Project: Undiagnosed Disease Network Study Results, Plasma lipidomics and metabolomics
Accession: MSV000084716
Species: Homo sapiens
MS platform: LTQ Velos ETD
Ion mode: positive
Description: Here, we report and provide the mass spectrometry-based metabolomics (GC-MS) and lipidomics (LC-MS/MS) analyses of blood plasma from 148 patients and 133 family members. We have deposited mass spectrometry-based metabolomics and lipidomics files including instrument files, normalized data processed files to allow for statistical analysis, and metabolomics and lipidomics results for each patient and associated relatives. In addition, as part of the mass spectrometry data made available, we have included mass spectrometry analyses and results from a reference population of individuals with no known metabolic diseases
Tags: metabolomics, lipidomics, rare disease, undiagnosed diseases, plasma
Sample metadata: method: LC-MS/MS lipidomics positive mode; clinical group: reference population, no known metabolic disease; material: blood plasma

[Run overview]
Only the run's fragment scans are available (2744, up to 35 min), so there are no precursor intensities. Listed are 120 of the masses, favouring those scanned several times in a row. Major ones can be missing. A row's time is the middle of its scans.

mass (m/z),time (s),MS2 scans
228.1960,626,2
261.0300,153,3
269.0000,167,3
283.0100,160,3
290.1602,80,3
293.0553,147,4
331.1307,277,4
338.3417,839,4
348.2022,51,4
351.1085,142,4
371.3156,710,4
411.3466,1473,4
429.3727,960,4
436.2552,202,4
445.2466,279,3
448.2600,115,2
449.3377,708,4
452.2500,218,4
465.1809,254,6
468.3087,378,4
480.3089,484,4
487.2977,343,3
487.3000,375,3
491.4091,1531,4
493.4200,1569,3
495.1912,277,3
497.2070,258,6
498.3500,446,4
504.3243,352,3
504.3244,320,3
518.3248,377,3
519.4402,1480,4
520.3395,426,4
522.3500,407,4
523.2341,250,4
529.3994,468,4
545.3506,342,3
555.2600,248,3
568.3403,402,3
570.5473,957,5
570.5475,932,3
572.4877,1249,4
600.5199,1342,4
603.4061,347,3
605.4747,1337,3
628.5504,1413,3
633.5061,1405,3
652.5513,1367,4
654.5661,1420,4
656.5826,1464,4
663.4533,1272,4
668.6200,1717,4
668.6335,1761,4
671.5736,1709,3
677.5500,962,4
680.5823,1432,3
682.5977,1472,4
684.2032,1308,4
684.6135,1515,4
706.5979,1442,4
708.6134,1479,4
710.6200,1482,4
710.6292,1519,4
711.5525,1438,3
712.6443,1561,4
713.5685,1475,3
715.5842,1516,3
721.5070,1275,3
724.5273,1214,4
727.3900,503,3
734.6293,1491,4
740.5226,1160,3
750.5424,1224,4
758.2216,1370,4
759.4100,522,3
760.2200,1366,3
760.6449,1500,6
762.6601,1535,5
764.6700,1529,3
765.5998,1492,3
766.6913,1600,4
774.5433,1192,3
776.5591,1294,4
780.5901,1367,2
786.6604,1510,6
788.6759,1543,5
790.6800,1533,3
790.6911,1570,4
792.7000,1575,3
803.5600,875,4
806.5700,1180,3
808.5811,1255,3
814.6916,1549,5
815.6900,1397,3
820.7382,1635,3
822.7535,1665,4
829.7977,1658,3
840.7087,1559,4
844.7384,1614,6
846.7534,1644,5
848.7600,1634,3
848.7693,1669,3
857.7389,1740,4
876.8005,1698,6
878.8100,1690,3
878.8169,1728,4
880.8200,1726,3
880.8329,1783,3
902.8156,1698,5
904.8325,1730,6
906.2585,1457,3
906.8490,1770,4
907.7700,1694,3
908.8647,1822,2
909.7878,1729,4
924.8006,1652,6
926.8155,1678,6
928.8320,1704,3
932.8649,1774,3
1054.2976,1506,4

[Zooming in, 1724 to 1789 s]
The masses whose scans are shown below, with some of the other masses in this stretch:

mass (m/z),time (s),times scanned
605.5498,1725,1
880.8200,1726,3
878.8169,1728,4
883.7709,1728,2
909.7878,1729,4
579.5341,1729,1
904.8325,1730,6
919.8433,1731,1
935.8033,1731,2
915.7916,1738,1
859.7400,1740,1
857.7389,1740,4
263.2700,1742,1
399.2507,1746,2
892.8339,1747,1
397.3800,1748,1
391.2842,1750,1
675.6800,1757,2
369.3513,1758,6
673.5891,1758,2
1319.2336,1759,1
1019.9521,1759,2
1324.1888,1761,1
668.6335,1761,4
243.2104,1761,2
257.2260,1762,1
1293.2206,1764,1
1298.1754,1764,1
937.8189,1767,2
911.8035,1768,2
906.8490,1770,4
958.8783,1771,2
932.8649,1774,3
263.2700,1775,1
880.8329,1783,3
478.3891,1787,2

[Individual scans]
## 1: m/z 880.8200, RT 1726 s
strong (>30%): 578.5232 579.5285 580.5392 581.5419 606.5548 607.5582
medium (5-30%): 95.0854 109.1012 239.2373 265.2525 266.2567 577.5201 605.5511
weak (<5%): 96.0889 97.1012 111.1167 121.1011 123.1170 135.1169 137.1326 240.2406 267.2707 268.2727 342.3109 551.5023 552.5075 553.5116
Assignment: Tentative composition C55H108NO6+. What was isolated is the M+2 isotope of that ion.

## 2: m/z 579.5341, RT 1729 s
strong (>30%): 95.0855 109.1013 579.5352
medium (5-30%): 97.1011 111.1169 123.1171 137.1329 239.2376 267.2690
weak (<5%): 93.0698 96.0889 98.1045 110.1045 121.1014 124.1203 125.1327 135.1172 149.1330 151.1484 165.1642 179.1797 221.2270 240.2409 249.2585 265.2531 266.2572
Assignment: Fragment formulas: 239.2376 C16H31O+, 137.1329 C10H17+, 123.1171 C9H15+, 109.1013 C8H13+, 97.1011 C7H13+, 95.0855 C7H11+. Tentative composition C37H71O4+.

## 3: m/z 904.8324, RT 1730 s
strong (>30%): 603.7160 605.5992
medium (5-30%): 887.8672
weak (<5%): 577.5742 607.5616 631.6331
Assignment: Tentative composition C57H110NO6+.

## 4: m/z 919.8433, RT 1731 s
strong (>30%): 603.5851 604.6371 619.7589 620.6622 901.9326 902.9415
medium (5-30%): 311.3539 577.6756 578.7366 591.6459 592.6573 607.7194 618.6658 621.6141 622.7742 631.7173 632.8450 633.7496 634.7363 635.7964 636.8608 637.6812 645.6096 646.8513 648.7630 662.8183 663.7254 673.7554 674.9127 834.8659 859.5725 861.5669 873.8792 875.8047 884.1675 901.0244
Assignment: Tentative composition C57H111N2O6+. Another ion of the same compound would help confirm this.

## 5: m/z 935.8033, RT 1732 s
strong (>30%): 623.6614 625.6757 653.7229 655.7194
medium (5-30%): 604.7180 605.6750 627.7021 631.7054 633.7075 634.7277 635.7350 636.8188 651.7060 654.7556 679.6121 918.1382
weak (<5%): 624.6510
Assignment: Ion formula C59H108NaO6+; adduct and structure open. This scan alone may not settle the call.

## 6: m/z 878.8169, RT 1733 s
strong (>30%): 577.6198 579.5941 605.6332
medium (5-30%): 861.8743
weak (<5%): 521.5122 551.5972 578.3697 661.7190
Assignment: Tentative composition C55H108NO6+. This scan alone may not settle the call.

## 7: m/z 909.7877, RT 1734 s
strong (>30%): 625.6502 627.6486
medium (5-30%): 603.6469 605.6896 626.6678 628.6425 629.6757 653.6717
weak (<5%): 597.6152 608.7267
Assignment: Ion formula C57H106NaO6+; adduct and structure open. This scan alone may not settle the call.

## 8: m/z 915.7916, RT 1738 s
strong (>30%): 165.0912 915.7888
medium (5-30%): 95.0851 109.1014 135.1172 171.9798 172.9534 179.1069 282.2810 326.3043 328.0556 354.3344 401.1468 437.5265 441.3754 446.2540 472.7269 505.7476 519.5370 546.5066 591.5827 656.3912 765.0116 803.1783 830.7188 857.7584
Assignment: Fragments with one fitting formula: 135.1172 C10H15+, 109.1014 C8H13+, 95.0851 C7H11+.

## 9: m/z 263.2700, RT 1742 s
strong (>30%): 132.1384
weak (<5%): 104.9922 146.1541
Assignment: Tentative composition C14H35N2O2+.

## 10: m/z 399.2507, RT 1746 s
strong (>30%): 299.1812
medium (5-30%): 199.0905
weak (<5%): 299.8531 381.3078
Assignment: Tentative composition C18H40O7P+. This scan alone may not settle the call. Some main peaks are unassigned, so the spectrum may be mixed.

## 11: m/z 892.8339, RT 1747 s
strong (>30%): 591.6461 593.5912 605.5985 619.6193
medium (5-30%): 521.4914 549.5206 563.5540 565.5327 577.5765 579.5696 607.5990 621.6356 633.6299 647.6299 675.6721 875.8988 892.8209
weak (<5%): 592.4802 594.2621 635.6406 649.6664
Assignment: Tentative composition C56H110NO6+. This scan alone may not settle the call.

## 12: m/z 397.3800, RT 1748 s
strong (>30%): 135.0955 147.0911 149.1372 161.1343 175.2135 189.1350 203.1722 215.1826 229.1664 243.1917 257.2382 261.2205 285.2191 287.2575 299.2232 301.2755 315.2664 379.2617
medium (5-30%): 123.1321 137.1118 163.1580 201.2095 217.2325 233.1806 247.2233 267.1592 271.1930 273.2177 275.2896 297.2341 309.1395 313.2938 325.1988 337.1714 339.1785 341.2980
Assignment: Fragments with one fitting formula: 147.0911 C9H11N2+.

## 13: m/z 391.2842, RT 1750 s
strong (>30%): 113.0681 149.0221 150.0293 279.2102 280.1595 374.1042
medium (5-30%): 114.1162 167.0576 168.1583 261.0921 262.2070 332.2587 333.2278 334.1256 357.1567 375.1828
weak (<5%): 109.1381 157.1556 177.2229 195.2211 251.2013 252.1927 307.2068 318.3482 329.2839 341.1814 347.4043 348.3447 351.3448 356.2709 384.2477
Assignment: Tentative composition C24H39O4+.

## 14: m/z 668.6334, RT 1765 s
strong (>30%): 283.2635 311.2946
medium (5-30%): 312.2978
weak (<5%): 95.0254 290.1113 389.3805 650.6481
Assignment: Tentative composition C45H82NO2+.
Chance of each structure for C45H78O2 [M+NH4]+:
  0.28 CCCCCC=CCC=CCCCCCCCC(=O)OC1CCC2(C)C(CCC3C2CCC2(C)C(C(C)CCCC(C)C)CCC32)C1
  0.11 CCCCCCC=CCCCCCCCC(=O)OC1CCC2(C)C(=CCC3C2CCC2(C)C(C(C)CCC(CC)C(C)C)CCC32)C1
  0.06 CCCCCCCCCCCCCCCCC(=O)OC1CCC2(C)C(=CCC3C2CCC2(C)C(C(C)C=CC(C)C(C)C)CCC32)C1
  0.55 other

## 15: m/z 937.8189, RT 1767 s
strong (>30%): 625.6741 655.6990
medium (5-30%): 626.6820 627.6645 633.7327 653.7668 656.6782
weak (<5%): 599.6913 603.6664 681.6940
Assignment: Ion formula C59H110NaO6+; adduct and structure open. This scan alone may not settle the call.

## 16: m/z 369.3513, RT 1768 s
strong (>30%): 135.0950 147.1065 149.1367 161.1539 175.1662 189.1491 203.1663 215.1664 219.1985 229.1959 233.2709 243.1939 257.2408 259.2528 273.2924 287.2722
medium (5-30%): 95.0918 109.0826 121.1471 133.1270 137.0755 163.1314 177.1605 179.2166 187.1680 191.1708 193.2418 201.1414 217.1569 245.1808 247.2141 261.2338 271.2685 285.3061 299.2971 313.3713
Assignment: Assigned ions: 287.2722 C21H35+, 229.1959 C17H25+. Tentative composition C27H45+. Some main peaks are unassigned, so the spectrum may be mixed.

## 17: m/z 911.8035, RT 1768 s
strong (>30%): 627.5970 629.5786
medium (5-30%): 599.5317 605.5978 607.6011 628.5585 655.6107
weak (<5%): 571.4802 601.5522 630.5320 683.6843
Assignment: Ion formula C57H108NaO6+; adduct and structure open. This scan alone may not settle the call.

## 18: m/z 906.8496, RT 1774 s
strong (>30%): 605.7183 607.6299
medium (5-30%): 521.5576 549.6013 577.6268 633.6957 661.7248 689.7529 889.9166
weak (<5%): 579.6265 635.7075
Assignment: Tentative composition C57H112NO6+.

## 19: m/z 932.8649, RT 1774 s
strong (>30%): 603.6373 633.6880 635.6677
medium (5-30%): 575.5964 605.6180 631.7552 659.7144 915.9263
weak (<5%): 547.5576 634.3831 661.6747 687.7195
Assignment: Tentative composition C59H114NO6+. This scan alone may not settle the call.

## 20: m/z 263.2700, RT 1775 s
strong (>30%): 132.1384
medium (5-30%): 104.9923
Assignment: Tentative composition C14H35N2O2+.

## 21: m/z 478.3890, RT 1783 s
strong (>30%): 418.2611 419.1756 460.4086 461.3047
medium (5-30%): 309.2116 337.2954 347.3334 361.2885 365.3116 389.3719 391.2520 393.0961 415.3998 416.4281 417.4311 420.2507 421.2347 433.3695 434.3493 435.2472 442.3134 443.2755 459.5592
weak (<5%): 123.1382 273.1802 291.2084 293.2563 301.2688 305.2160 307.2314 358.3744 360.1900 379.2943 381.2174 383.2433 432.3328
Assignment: Tentative composition C29H52NO4+. This scan alone may not settle the call.

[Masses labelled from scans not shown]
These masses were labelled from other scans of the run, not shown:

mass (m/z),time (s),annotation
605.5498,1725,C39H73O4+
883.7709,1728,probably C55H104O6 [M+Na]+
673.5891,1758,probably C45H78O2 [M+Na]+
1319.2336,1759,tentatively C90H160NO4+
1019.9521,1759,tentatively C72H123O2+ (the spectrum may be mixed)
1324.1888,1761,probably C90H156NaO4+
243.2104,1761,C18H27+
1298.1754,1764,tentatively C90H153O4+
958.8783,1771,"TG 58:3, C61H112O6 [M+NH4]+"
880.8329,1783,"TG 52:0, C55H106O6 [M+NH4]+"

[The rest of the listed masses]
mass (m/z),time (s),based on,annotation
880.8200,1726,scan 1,perhaps an isotope peak of C55H108NO6+
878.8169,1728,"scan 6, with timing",probably [M+NH4]+ of the molecule that gives 883.7709 (C55H104O6)
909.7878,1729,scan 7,probably C57H106NaO6+
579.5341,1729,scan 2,tentatively C37H71O4+
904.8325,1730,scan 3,tentatively C57H110NO6+
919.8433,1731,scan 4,tentatively C57H111N2O6+
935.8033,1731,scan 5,probably C59H108NaO6+
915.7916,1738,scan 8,unassigned
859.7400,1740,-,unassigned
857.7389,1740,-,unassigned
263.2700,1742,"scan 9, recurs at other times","tentatively C14H35N2O2+ (perhaps background, or a peak's tail)"
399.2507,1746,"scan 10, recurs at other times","tentatively C18H40O7P+ (the spectrum may be mixed) (perhaps background, or a peak's tail)"
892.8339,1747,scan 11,tentatively C56H110NO6+
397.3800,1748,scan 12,unassigned
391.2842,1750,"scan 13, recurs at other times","tentatively C24H39O4+ (perhaps background, or a peak's tail)"
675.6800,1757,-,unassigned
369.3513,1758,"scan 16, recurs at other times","tentatively C27H45+ (the spectrum may be mixed) (perhaps background, or a peak's tail)"
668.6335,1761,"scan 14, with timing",probably [M+NH4]+ of the molecule that gives 673.5891 (C45H78O2)
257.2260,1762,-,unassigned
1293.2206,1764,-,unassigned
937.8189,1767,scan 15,probably C59H110NaO6+
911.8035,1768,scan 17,probably C57H108NaO6+
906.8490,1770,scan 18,tentatively C57H112NO6+
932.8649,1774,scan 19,tentatively C59H114NO6+
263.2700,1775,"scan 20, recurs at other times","tentatively C14H35N2O2+ (perhaps background, or a peak's tail)"
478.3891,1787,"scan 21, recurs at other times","tentatively C29H52NO4+ (perhaps background, or a peak's tail)"

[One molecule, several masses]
- At 1728 s, 2 masses probably come from one molecule, C55H104O6: 883.7709 [M+Na]+ and 878.8169 [M+NH4]+.
- At 1758 s, 2 masses probably come from one molecule, C45H78O2: 673.5891 [M+Na]+ and 668.6335 [M+NH4]+.